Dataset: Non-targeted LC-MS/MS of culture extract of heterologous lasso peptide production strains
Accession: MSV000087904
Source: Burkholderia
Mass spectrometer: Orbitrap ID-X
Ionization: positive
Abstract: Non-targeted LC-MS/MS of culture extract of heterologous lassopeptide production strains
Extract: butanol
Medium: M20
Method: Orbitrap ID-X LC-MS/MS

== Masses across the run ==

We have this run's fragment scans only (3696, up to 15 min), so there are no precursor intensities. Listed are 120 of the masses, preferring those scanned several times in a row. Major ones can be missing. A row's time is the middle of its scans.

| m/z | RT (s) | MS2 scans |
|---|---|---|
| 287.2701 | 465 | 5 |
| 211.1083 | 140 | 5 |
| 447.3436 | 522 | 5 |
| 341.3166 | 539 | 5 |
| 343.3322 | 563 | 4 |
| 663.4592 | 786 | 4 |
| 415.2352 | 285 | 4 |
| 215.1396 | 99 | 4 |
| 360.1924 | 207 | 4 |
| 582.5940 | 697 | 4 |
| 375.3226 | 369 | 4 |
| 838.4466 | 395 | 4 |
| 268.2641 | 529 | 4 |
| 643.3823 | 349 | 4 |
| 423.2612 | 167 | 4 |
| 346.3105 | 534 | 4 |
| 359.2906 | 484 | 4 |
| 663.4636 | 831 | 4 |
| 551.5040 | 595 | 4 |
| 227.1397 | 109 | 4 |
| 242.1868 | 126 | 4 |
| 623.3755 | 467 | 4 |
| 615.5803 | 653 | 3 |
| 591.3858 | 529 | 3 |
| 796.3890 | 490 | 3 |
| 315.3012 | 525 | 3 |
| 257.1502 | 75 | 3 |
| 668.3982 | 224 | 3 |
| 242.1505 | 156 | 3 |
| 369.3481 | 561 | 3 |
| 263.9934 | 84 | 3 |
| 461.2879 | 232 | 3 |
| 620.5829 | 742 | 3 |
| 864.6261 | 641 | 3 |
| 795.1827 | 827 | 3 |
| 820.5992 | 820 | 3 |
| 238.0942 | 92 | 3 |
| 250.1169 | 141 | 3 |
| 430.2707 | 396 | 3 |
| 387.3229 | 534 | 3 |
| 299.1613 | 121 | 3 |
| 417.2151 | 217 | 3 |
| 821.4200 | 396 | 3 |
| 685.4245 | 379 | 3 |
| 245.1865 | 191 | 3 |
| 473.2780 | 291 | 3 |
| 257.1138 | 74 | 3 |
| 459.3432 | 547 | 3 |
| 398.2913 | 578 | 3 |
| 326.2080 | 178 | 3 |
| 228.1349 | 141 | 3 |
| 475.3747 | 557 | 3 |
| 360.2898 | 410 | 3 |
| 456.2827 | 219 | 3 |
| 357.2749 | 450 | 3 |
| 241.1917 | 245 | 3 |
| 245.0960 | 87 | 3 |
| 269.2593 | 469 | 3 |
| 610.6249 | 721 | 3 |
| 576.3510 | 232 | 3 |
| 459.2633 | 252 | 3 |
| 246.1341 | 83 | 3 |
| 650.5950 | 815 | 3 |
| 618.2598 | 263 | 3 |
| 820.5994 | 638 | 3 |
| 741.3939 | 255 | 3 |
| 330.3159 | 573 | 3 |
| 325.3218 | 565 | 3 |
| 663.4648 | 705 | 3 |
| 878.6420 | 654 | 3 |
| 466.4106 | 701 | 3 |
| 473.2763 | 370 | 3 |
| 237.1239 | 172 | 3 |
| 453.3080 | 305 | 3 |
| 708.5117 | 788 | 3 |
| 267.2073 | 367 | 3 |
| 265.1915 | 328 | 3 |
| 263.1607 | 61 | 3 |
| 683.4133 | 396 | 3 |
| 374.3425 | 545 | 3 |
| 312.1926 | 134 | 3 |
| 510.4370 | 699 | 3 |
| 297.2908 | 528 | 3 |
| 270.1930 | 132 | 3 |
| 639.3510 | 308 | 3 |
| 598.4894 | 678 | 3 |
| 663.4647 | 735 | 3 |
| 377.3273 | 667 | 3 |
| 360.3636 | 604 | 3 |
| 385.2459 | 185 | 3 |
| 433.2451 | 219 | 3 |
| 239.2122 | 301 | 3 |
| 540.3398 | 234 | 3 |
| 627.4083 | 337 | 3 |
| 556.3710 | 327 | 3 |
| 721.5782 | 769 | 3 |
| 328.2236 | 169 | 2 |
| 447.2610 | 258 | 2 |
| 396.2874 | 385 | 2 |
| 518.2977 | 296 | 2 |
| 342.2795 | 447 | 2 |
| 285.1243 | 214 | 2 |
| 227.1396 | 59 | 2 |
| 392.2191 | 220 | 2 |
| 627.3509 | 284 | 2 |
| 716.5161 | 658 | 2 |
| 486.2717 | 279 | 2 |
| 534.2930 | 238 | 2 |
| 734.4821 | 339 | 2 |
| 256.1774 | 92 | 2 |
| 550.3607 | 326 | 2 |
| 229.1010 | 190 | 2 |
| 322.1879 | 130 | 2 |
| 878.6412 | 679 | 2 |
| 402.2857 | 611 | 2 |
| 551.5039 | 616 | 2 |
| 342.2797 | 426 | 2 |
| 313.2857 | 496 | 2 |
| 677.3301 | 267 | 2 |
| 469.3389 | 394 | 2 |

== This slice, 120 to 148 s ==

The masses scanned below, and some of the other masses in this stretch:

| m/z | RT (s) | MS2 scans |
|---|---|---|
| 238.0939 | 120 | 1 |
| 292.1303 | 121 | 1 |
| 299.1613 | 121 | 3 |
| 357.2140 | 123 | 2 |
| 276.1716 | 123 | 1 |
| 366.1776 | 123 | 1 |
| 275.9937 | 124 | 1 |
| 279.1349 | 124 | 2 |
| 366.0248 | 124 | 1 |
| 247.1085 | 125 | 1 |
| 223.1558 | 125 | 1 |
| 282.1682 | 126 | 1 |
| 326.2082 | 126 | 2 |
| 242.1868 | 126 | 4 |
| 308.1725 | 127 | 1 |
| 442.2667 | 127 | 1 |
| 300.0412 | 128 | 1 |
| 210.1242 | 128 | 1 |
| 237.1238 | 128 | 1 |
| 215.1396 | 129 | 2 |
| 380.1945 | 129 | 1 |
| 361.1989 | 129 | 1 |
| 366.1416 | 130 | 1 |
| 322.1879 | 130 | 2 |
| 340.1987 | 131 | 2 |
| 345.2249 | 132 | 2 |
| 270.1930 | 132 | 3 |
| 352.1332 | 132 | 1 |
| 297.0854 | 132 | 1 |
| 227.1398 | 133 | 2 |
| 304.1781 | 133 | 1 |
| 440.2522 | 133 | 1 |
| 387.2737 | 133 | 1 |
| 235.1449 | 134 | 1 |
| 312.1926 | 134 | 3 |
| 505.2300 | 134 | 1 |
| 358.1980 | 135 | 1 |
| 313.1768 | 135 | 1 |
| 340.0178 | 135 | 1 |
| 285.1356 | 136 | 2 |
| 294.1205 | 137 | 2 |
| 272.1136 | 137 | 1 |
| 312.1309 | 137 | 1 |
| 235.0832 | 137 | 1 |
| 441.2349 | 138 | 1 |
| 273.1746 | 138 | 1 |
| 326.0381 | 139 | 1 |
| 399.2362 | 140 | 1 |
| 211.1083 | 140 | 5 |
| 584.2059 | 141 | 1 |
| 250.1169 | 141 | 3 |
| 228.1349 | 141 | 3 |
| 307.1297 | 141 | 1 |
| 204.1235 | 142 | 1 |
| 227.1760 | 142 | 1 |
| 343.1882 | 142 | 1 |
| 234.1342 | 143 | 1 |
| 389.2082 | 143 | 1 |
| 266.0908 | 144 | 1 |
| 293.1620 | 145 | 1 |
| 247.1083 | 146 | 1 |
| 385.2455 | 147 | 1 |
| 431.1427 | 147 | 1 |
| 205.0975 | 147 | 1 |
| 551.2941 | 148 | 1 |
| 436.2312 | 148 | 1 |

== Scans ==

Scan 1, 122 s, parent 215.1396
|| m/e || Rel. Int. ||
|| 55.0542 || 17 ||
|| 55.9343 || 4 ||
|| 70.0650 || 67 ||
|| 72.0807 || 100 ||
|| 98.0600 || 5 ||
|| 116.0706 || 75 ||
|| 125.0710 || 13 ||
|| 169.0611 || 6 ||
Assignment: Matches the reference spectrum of Valylproline. Formula C10H18N2O3, ion [M+H]+, structure CC(C)C(N)C(=O)N1CCCC1C(=O)O. Compound class: Organic acids and derivatives / Carboxylic acids and derivatives.
Peak assignments:
  55.0542 C4H7+
  70.0650 C4H8N+ pyrrolinium (proline/pyrrolidine immonium)
  72.0807 C4H10N+ valine immonium
  116.0706 C5H10NO2+ from *N1CCCC1C(=O)O
  125.0710 C6H9N2O+ (C4H10O2 lost)

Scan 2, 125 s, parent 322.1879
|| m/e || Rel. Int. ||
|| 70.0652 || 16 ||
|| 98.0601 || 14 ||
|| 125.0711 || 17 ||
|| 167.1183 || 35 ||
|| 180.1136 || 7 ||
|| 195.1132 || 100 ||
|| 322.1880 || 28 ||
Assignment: Likely formula C15H23N5O3 ([M+H]+, ion C15H24N5O3+). (p = 0.87).
Peak assignments:
  70.0652 C4H8N+
  98.0601 C5H8NO+
  125.0711 C6H9N2O+
  167.1183 C9H15N2O+
  180.1136 C9H14N3O+
  195.1132 C10H15N2O2+
  322.1880 C15H24N5O3+ precursor

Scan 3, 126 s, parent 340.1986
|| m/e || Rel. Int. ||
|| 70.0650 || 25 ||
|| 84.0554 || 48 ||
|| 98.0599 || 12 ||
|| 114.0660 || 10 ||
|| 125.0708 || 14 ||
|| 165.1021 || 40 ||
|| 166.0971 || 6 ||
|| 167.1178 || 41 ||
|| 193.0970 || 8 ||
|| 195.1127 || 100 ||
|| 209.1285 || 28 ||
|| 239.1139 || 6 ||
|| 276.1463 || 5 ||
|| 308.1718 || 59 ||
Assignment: Likely formula C15H25N5O4 ([M+H]+, ion C15H26N5O4+). (p = 0.86).
Peak assignments:
  70.0650 C4H8N+
  84.0554 C3H6N3+
  98.0599 C5H8NO+
  114.0660 C4H8N3O+
  125.0708 C6H9N2O+
  165.1021 C9H13N2O+
  166.0971 C8H12N3O+
  167.1178 C9H15N2O+
  193.0970 C10H13N2O2+
  195.1127 C10H15N2O2+
  209.1285 C11H17N2O2+
  239.1139 C10H15N4O3+
  276.1463 C13H18N5O2+
  308.1718 C14H22N5O3+ (CH4O lost)

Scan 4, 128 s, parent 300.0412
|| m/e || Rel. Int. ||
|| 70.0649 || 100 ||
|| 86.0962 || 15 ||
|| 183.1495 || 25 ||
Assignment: Low-mass fragments fit 86.0962 C5H12N+, 70.0649 C4H8N+. Commonly read as 86.0962 (leucine or isoleucine immonium), 70.0649 (proline immonium), though other structures fit. No confident formula. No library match.

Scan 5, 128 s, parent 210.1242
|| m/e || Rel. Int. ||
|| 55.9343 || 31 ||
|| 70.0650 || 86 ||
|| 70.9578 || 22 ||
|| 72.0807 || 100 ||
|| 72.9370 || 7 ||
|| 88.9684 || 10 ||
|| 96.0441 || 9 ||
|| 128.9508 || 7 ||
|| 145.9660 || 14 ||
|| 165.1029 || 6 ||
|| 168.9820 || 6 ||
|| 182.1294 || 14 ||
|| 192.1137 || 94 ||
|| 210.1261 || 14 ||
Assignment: Likely formula C10H15N3O2 ([M+H]+, ion C10H16N3O2+). (p = 0.72).
Peak assignments:
  70.0650 C4H8N+
  72.0807 C4H10N+
  96.0441 C5H6NO+
  165.1029 C9H13N2O+ (CH3NO lost)
  182.1294 C9H16N3O+ (CO lost)
  192.1137 C10H14N3O+ (H2O lost)
  210.1261 C10H16N3O2+ precursor

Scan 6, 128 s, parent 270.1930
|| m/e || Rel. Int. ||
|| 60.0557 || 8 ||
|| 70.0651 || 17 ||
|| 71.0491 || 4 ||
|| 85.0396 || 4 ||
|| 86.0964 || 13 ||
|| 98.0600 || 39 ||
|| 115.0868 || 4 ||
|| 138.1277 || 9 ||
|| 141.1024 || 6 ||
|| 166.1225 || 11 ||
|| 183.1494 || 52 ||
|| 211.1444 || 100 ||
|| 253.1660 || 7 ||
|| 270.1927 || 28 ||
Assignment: Likely formula C12H23N5O2 ([M+H]+, ion C12H24N5O2+). (p = 1.00). Class: Carboxylic acids and derivatives.
Peak assignments:
  70.0651 C4H8N+
  71.0491 C4H7O+
  86.0964 C5H12N+
  98.0600 C5H8NO+
  115.0868 C5H11N2O+
  138.1277 C9H16N+
  141.1024 C7H13N2O+
  166.1225 C10H16NO+
  183.1494 C10H19N2O+ (C2H5N3O lost)
  211.1444 C11H19N2O2+ (CH5N3 lost)
  253.1660 C12H21N4O2+ (NH3 lost)
  270.1927 C12H24N5O2+ precursor
Structure candidates for C12H23N5O2 [M+H]+, most likely first:
  cyclo(L-Leu-Arg), CC(C)CC1NC(=O)C(CCCNC(=N)N)NC1=O: 0.44
  CCC(C)C1NC(=O)C(CCCNC(=N)N)NC1=O (in silico): 0.07
  something else: 0.49

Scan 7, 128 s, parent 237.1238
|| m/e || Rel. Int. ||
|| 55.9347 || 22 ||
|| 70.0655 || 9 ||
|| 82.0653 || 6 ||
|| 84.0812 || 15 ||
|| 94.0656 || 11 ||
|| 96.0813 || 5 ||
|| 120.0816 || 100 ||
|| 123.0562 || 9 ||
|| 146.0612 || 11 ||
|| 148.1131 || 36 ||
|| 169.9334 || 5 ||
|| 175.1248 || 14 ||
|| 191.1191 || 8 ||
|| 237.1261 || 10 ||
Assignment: Likely formula C12H16N2O3 ([M+H]+, ion C12H17N2O3+). (p = 0.82).
Peak assignments:
  70.0655 C4H8N+
  82.0653 C5H8N+
  84.0812 C5H10N+
  94.0656 C6H8N+
  96.0813 C6H10N+
  120.0816 C8H10N+
  123.0562 C6H7N2O+
  237.1261 C12H17N2O3+ precursor

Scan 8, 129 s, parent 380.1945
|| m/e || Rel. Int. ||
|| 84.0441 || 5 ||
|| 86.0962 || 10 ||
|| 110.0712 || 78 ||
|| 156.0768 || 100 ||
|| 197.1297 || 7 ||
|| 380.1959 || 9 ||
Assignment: Tentative composition C17H26N5O5+. (p = 0.84).
Peak assignments:
  84.0441 C4H6NO+
  86.0962 C5H12N+
  110.0712 C5H8N3+
  156.0768 C6H10N3O2+
  380.1959 C17H26N5O5+ precursor

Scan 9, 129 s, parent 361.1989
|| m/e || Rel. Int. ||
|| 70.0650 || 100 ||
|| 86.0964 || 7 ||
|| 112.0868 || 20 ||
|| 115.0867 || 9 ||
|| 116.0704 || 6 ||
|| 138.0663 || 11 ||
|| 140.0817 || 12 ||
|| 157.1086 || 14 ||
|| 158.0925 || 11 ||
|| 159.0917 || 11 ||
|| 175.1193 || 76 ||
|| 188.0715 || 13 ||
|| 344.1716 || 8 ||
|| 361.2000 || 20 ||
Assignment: Likely formula C17H24N6O3 ([M+H]+, ion C17H25N6O3+). (p = 0.95). Class: Carboxylic acids and derivatives.
Peak assignments:
  70.0650 C4H8N+
  86.0964 C5H12N+
  112.0868 C5H10N3+
  115.0867 C5H11N2O+
  116.0704 C5H10NO2+
  138.0663 C6H8N3O+
  140.0817 C6H10N3O+
  157.1086 C6H13N4O+
  158.0925 C6H12N3O2+
  159.0917 C10H11N2+
  175.1193 C6H15N4O2+
  188.0715 C11H10NO2+
  344.1716 C17H22N5O3+ (NH3 lost)
  361.2000 C17H25N6O3+ precursor
Structure candidates for C17H24N6O3 [M+H]+, most likely first:
  N=C(N)NCCCC(N)C(=O)NC(Cc1c[nH]c2ccccc12)C(=O)O: 0.19
  something else: 0.81

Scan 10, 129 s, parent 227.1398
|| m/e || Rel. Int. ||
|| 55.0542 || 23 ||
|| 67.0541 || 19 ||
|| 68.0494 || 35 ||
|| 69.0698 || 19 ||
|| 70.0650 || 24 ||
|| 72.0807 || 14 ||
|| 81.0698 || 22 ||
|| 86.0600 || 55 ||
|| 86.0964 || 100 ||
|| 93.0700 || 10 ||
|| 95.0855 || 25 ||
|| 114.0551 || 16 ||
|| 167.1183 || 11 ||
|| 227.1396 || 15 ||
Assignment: Likely formula C11H18N2O3 ([M+H]+, ion C11H19N2O3+). (p = 0.94). Class: Carboxylic acids and derivatives.
Peak assignments:
  55.0542 C4H7+
  67.0541 C5H7+
  68.0494 C4H6N+
  69.0698 C5H9+
  70.0650 C4H8N+
  72.0807 C4H10N+
  81.0698 C6H9+
  86.0600 C4H8NO+
  86.0964 C5H12N+
  93.0700 C7H9+
  95.0855 C7H11+
  114.0551 C5H8NO2+
  167.1183 C9H15N2O+ (C2H4O2 lost)
  227.1396 C11H19N2O3+ precursor

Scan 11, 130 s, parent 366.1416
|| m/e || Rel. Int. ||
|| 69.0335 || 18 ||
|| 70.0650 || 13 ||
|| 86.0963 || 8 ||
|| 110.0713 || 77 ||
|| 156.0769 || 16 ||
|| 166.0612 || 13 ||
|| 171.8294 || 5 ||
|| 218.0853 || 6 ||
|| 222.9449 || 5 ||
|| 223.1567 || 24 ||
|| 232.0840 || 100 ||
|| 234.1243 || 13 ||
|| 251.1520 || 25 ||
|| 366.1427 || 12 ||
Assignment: Low-mass fragments fit 156.0769 C6H10N3O2+, 110.0713 C5H8N3+, 86.0963 C5H12N+, 70.0650 C4H8N+, 69.0335 C4H5O+. Commonly read as 110.0713 (histidine immonium), though other structures fit. No confident formula. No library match.

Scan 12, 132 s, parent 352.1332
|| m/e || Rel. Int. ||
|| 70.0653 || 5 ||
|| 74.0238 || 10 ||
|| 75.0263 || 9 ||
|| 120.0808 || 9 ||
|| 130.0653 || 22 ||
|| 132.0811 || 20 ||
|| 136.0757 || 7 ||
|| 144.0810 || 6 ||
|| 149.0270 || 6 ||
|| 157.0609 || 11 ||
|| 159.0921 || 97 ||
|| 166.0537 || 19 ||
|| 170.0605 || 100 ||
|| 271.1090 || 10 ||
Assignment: [M+H]+ of C16H21N3O4S; a weak lead is CS(=O)CCC(NC(=O)C(N)Cc1c[nH]c2ccccc12)C(=O)O or something close to it. (p = 0.60). Class: Carboxylic acids and derivatives.
Peak assignments:
  70.0653 C4H8N+
  74.0238 C2H4NO2+
  75.0263 C3H7S+
  120.0808 C8H10N+
  130.0653 C9H8N+
  132.0811 C9H10N+
  136.0757 C8H10NO+
  144.0810 C10H10N+
  149.0270 C5H9O3S+
  157.0609 C6H9N2O3+
  159.0921 C10H11N2+
  166.0537 C5H12NO3S+
  170.0605 C11H8NO+
  271.1090 C15H15N2O3+

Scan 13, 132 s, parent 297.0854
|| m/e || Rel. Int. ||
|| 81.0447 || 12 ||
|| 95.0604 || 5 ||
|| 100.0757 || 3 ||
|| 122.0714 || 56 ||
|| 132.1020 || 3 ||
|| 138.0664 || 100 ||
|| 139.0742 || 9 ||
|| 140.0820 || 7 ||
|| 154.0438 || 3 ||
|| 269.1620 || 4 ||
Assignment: Tentative composition C14H14N2NaO4+. Another ion of the same compound would help confirm this.

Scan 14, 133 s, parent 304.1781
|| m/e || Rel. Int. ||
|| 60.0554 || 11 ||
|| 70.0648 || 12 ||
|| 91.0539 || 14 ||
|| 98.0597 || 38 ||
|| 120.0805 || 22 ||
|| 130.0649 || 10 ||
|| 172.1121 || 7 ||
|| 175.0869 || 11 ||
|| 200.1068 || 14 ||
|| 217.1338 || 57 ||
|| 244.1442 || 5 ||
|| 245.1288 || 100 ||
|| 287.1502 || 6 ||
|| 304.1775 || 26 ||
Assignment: Likely N=C(N)NCCCC1NC(=O)C(Cc2ccccc2)NC1=O or a close isomer (C15H21N5O2, [M+H]+). (p = 0.74). Class: Carboxylic acids and derivatives.
Peak assignments:
  70.0648 C4H8N+
  91.0539 C7H7+
  98.0597 C5H8NO+
  120.0805 C8H10N+
  130.0649 C9H8N+
  172.1121 C12H14N+
  175.0869 C10H11N2O+
  200.1068 C13H14NO+
  217.1338 C13H17N2O+ (C2H5N3O lost)
  244.1442 C14H18N3O+ (CH4N2O lost)
  245.1288 C14H17N2O2+ (CH5N3 lost)
  287.1502 C15H19N4O2+ (NH3 lost)
  304.1775 C15H22N5O2+ precursor

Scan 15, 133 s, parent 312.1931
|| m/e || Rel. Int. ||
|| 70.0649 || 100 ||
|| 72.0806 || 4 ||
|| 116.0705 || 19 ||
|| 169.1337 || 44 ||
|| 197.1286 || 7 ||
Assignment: Likely formula C15H25N3O4 ([M+H]+, ion C15H26N3O4+). (p = 1.00). Class: Carboxylic acids and derivatives.
Peak assignments:
  70.0649 C4H8N+
  72.0806 C4H10N+
  116.0705 C5H10NO2+
  169.1337 C9H17N2O+
  197.1286 C10H17N2O2+
Structure candidates for C15H25N3O4 [M+H]+, most likely first:
  Pro-Val-Pro, CC(C)C(NC(=O)C1CCCN1)C(=O)N1CCCC1C(=O)O: 0.51
  Val-pro-pro, CC(C)C(N)C(=O)N1CCCC1C(=O)N1CCCC1C(=O)O: 0.06
  something else: 0.43

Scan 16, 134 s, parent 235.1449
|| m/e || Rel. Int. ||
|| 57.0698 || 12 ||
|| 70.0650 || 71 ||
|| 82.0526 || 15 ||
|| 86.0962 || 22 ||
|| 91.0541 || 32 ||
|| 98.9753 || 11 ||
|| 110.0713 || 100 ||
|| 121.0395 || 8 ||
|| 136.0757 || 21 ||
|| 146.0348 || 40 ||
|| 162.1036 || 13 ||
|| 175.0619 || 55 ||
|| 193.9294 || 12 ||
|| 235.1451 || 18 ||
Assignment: Tentative composition C13H19N2O2+. The call may need more than this one scan. (p = 0.72).
Peak assignments:
  57.0698 C4H9+
  70.0650 C4H8N+
  86.0962 C5H12N+
  91.0541 C7H7+
  121.0395 C6H5N2O+
  136.0757 C8H10NO+ (C5H9NO lost)
  162.1036 C11H14O+•
  175.0619 C10H9NO2+•
  235.1451 C13H19N2O2+ precursor

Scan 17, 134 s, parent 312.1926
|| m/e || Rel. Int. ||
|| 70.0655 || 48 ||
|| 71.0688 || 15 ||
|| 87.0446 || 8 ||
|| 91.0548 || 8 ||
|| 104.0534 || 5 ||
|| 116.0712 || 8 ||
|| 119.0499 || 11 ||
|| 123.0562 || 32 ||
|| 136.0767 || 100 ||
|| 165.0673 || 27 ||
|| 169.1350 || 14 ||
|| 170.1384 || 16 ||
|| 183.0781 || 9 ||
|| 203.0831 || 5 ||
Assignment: Likely formula C15H25N3O4 ([M+H]+, ion C15H26N3O4+). A better scan would help confirm this. (p = 0.81).
Peak assignments:
  70.0655 C4H8N+
  87.0446 C4H7O2+
  91.0548 C7H7+
  116.0712 C5H10NO2+
  119.0499 C8H7O+
  123.0562 C6H7N2O+
  136.0767 C8H10NO+

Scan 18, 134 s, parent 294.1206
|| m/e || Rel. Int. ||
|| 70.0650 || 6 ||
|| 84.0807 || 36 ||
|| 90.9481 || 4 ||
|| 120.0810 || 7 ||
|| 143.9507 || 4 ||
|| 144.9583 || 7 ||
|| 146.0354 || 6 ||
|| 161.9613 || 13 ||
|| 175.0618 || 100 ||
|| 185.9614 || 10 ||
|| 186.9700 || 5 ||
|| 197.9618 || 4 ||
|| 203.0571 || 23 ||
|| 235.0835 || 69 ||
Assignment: Tentative composition C12H16N5O4+. (p = 0.51).
Peak assignments:
  70.0650 C4H8N+
  84.0807 C5H10N+
  120.0810 C8H10N+
  146.0354 C7H4N3O+
  175.0618 C8H7N4O+
  203.0571 C9H7N4O2+ (C3H9NO2 lost)
  235.0835 C10H11N4O3+ (C2H5NO lost)

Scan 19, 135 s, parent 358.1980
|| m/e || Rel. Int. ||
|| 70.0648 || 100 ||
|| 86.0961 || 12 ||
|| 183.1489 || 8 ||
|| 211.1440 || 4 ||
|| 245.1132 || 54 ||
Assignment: [M+H]+ of C16H27N3O6; a weak lead is Ile-Pro-Glu, CCC(C)C(N)C(=O)N1CCCC1C(=O)NC(CCC(=O)O)C(=O)O or something close to it. (p = 0.53).
Peak assignments:
  70.0648 C4H8N+
  86.0961 C5H12N+
  183.1489 C10H19N2O+
  211.1440 C11H19N2O2+
  245.1132 C10H17N2O5+
Structure candidates for C16H27N3O6 [M+H]+, most likely first:
  Ile-Pro-Glu, CCC(C)C(N)C(=O)N1CCCC1C(=O)NC(CCC(=O)O)C(=O)O: 0.13
  Leu-Pro-Glu, CC(C)CC(N)C(=O)N1CCCC1C(=O)NC(CCC(=O)O)C(=O)O: 0.10
  something else: 0.77

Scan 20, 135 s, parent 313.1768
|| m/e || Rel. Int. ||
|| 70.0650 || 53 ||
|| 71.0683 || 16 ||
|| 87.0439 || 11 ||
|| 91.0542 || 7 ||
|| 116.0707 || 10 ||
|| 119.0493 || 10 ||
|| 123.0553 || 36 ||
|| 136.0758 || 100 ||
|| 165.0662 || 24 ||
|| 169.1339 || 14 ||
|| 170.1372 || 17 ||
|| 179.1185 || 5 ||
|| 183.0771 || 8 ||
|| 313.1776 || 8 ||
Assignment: Low-mass fragments fit 169.1339 C9H17N2O+, 136.0758 C8H10NO+, 123.0553 C6H7N2O+, 116.0707 C5H10NO2+, 91.0542 C7H7+, 87.0439 C4H7O2+, 70.0650 C4H8N+. Commonly read as 136.0758 (tyrosine immonium), 70.0650 (proline immonium), though other structures fit. Candidate ion formulas, none certain: C15H25N2O5+, score 0.36. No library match.

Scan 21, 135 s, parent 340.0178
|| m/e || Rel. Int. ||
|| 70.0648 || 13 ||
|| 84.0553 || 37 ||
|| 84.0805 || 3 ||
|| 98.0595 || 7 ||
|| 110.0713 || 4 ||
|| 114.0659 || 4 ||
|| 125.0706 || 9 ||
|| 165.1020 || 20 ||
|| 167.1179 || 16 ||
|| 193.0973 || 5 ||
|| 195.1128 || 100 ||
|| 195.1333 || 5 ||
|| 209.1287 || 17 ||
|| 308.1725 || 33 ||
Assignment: Low-mass fragments fit 84.0553 C3H6N3+, 70.0648 C4H8N+. No confident formula. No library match.

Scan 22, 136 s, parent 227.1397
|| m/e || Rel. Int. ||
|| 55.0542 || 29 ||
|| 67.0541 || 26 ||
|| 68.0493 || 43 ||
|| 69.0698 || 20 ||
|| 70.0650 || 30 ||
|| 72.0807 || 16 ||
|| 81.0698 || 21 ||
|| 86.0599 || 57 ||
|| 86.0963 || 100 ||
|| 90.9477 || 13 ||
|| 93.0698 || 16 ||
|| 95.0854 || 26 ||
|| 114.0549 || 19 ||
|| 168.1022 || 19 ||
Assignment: Likely formula C11H18N2O3 ([M+H]+, ion C11H19N2O3+). (p = 0.94). Class: Carboxylic acids and derivatives.
Peak assignments:
  55.0542 C4H7+
  67.0541 C5H7+
  68.0493 C4H6N+
  69.0698 C5H9+
  70.0650 C4H8N+
  72.0807 C4H10N+
  81.0698 C6H9+
  86.0599 C4H8NO+
  86.0963 C5H12N+
  93.0698 C7H9+
  95.0854 C7H11+
  114.0549 C5H8NO2+
  168.1022 C9H14NO2+ (C2H5NO lost)

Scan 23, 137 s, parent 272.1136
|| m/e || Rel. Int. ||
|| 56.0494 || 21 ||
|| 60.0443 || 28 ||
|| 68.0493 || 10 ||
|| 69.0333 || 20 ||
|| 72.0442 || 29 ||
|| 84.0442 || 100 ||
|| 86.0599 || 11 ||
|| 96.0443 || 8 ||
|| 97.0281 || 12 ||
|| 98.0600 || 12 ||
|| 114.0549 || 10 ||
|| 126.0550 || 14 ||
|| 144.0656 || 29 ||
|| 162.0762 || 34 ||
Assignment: The ion is C12H18NO6+. (p = 1.00). Class: Organooxygen compounds.
Peak assignments:
  56.0494 C3H6N+
  60.0443 C2H6NO+
  68.0493 C4H6N+
  69.0333 C4H5O+
  72.0442 C3H6NO+
  84.0442 C4H6NO+
  86.0599 C4H8NO+
  96.0443 C5H6NO+
  97.0281 C5H5O2+
  98.0600 C5H8NO+
  114.0549 C5H8NO2+
  126.0550 C6H8NO2+
  144.0656 C6H10NO3+
  162.0762 C6H12NO4+

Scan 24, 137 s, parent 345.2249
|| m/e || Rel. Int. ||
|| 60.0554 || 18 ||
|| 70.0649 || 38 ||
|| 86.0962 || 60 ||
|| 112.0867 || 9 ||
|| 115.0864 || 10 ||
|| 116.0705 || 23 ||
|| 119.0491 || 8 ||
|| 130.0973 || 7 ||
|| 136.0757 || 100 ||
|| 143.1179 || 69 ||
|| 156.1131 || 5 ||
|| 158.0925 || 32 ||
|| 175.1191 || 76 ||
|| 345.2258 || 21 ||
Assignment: [M+H]+ of C14H28N6O4; a weak lead is Gly-Ile-Arg, CCC(C)C(NC(=O)CN)C(=O)NC(CCCN=C(N)N)C(=O)O or something close to it. (p = 0.51). Class: Polypeptides.
Peak assignments:
  70.0649 C4H8N+
  86.0962 C5H12N+
  112.0867 C5H10N3+
  115.0864 C5H11N2O+
  116.0705 C5H10NO2+
  119.0491 C8H7O+
  130.0973 C5H12N3O+
  136.0757 C8H10NO+
  143.1179 C7H15N2O+
  156.1131 C7H14N3O+
  158.0925 C6H12N3O2+
  175.1191 C6H15N4O2+
  345.2258 C14H29N6O4+ precursor

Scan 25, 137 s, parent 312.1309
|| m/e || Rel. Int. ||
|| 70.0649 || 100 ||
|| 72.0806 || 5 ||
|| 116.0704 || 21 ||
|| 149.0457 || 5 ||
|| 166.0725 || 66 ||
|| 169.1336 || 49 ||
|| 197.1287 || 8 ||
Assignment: Tentative composition C12H18N5O5+. (p = 0.51).
Peak assignments:
  70.0649 C4H8N+
  72.0806 C4H10N+
  116.0704 C5H10NO2+
  149.0457 C6H5N4O+
  166.0725 C6H8N5O+
  169.1336 C9H17N2O+
  197.1287 C10H17N2O2+

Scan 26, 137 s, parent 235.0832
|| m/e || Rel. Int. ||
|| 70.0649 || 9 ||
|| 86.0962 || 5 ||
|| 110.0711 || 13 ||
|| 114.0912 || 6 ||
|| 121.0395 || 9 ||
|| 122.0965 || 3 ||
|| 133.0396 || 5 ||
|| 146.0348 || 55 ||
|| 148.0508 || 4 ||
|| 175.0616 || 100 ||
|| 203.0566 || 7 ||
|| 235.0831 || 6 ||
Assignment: The ion is C10H11N4O3+. (p = 0.98). Class: Carboxylic acids and derivatives.
Peak assignments:
  70.0649 C4H8N+
  110.0711 C5H8N3+
  121.0395 C6H5N2O+
  133.0396 C7H5N2O+
  146.0348 C7H4N3O+ (C3H7NO2 lost)
  175.0616 C8H7N4O+ (C2H4O2 lost)
  203.0566 C9H7N4O2+ (CH4O lost)
  235.0831 C10H11N4O3+ precursor

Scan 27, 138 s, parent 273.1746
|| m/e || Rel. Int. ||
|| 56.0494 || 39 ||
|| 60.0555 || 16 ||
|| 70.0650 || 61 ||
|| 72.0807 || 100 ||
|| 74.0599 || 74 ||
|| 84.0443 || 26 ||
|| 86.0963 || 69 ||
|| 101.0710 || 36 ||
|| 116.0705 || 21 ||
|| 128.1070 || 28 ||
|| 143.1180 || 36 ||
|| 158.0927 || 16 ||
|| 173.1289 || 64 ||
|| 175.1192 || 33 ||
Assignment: Low-mass fragments fit 143.1180 C7H15N2O+, 128.1070 C7H14NO+, 101.0710 C4H9N2O+, 86.0963 C5H12N+, 84.0443 C4H6NO+, 74.0599 C3H8NO+, 72.0807 C4H10N+, 70.0650 C4H8N+, 56.0494 C3H6N+. Commonly read as 86.0963 (leucine or isoleucine immonium), 84.0443 (glutamate or glutamine fragment), 70.0650 (proline immonium), though other structures fit. No confident formula. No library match.

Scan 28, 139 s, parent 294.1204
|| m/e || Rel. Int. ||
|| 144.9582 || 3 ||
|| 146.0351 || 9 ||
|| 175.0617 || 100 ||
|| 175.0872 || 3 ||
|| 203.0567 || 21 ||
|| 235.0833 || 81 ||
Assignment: Tentative composition C12H16N5O4+. (p = 0.51).
Peak assignments:
  146.0351 C7H4N3O+
  175.0617 C8H7N4O+
  203.0567 C9H7N4O2+ (C3H9NO2 lost)
  235.0833 C10H11N4O3+ (C2H5NO lost)

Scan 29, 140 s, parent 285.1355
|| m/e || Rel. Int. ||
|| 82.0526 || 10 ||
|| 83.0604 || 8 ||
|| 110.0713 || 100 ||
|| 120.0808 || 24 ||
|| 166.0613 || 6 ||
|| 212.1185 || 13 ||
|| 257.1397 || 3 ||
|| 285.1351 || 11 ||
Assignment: Likely CYCLO(-HIS-PHE), O=C1NC(Cc2cnc[nH]2)C(=O)NC1Cc1ccccc1 or a close isomer (C15H16N4O2, [M+H]+). (p = 0.71). Class: Carboxylic acids and derivatives.
Peak assignments:
  83.0604 C4H7N2+
  110.0713 C5H8N3+
  120.0808 C8H10N+
  166.0613 C7H8N3O2+
  212.1185 C13H14N3+ (C2H3NO2 lost)
  285.1351 C15H17N4O2+ precursor

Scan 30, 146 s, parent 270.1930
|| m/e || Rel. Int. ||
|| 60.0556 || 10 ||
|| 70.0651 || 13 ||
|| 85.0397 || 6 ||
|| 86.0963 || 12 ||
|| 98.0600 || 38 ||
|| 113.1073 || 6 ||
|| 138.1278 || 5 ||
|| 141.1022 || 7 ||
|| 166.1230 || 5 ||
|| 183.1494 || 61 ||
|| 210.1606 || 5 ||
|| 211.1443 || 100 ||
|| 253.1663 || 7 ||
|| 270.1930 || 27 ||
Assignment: Likely formula C12H23N5O2 ([M+H]+, ion C12H24N5O2+). (p = 1.00). Class: Carboxylic acids and derivatives.
Peak assignments:
  70.0651 C4H8N+
  85.0397 C3H5N2O+
  86.0963 C5H12N+
  98.0600 C5H8NO+
  113.1073 C6H13N2+
  138.1278 C9H16N+
  141.1022 C7H13N2O+
  166.1230 C10H16NO+
  183.1494 C10H19N2O+ (C2H5N3O lost)
  210.1606 C11H20N3O+ (CH4N2O lost)
  211.1443 C11H19N2O2+ (CH5N3 lost)
  253.1663 C12H21N4O2+ (NH3 lost)
  270.1930 C12H24N5O2+ precursor
Structure candidates for C12H23N5O2 [M+H]+, most likely first:
  cyclo(L-Leu-Arg), CC(C)CC1NC(=O)C(CCCNC(=N)N)NC1=O: 0.44
  CCC(C)C1NC(=O)C(CCCNC(=N)N)NC1=O (in silico): 0.07
  something else: 0.49

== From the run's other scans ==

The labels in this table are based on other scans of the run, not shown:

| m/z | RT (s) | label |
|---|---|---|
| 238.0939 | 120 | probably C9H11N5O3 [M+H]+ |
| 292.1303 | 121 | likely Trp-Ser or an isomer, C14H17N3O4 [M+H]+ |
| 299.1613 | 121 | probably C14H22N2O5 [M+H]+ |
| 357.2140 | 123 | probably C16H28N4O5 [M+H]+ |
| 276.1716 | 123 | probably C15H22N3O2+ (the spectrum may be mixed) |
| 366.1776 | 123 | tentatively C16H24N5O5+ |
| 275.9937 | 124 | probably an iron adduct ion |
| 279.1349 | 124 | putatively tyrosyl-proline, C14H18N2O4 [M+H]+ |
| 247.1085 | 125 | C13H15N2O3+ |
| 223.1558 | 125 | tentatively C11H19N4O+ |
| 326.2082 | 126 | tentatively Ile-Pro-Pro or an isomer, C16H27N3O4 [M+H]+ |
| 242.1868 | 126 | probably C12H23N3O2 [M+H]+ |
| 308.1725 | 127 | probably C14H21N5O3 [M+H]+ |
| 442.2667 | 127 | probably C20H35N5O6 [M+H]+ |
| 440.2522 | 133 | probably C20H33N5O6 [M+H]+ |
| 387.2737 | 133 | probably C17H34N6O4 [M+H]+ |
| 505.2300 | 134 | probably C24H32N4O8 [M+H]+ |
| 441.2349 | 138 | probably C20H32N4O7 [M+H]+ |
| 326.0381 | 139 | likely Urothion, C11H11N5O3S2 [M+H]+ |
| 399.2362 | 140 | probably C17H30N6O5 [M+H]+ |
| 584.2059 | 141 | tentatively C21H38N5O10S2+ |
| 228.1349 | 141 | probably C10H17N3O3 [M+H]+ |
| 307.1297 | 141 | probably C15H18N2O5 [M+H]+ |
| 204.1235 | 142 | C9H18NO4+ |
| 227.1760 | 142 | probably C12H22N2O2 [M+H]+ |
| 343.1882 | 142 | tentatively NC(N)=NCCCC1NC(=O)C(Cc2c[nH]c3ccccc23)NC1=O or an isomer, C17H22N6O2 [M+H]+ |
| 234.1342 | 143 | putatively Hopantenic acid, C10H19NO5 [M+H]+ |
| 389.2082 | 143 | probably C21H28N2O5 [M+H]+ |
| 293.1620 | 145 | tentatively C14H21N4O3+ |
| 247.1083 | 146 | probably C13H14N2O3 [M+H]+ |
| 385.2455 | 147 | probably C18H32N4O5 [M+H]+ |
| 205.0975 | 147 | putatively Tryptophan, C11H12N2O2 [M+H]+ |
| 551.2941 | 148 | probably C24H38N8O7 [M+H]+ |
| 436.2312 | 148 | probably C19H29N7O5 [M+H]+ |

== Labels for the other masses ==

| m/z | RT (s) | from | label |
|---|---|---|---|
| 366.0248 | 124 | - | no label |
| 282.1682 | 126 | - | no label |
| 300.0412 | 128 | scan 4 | no label |
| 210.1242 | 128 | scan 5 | probably C10H15N3O2 [M+H]+ |
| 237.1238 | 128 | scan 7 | probably C12H16N2O3 [M+H]+ |
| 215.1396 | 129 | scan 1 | putatively Valylproline, C10H18N2O3 [M+H]+ |
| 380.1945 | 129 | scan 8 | tentatively C17H26N5O5+ |
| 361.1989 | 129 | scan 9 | probably C17H24N6O3 [M+H]+ |
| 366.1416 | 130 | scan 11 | no label |
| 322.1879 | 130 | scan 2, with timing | probably [M+H-H2O]+ of the molecule that gives 340.1987 (C15H25N5O4) |
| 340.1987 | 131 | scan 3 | probably C15H25N5O4 [M+H]+ |
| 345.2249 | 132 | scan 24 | tentatively Gly-Ile-Arg or an isomer, C14H28N6O4 [M+H]+ |
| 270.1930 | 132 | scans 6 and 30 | probably C12H23N5O2 [M+H]+ |
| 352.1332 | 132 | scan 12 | tentatively CS(=O)CCC(NC(=O)C(N)Cc1c[nH]c2ccccc12)C(=O)O or an isomer, C16H21N3O4S [M+H]+ |
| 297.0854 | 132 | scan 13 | tentatively C14H14N2NaO4+ |
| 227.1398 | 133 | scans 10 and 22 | probably C11H18N2O3 [M+H]+ |
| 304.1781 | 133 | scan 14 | likely N=C(N)NCCCC1NC(=O)C(Cc2ccccc2)NC1=O or an isomer, C15H21N5O2 [M+H]+ |
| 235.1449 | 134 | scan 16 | tentatively C13H19N2O2+ |
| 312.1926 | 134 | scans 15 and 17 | probably C15H25N3O4 [M+H]+ |
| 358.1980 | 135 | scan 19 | tentatively Ile-Pro-Glu or an isomer, C16H27N3O6 [M+H]+ |
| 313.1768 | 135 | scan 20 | no label |
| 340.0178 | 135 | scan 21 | no label |
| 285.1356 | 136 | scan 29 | likely CYCLO(-HIS-PHE) or an isomer, C15H16N4O2 [M+H]+ |
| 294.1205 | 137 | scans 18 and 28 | tentatively C12H16N5O4+ |
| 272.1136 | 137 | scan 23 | C12H18NO6+ |
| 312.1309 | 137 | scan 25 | tentatively C12H18N5O5+ |
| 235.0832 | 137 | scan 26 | C10H11N4O3+ |
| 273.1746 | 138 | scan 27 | no label |
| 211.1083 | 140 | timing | probably [M+H-NH3]+ of the molecule that gives 228.1349 (C10H17N3O3) |
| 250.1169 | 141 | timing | probably [M+Na]+ of the molecule that gives 228.1349 (C10H17N3O3) |
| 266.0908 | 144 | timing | probably [M+K]+ of the molecule that gives 228.1349 (C10H17N3O3) |
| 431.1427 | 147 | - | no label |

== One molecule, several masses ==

- At 131 s, 2 masses probably come from one molecule, C15H25N5O4: 340.1987 [M+H]+ and 322.1879 [M+H-H2O]+.
- At 141 s, 4 masses probably come from one molecule, C10H17N3O3: 228.1349 [M+H]+, 250.1169 [M+Na]+, 266.0908 [M+K]+ and 211.1083 [M+H-NH3]+.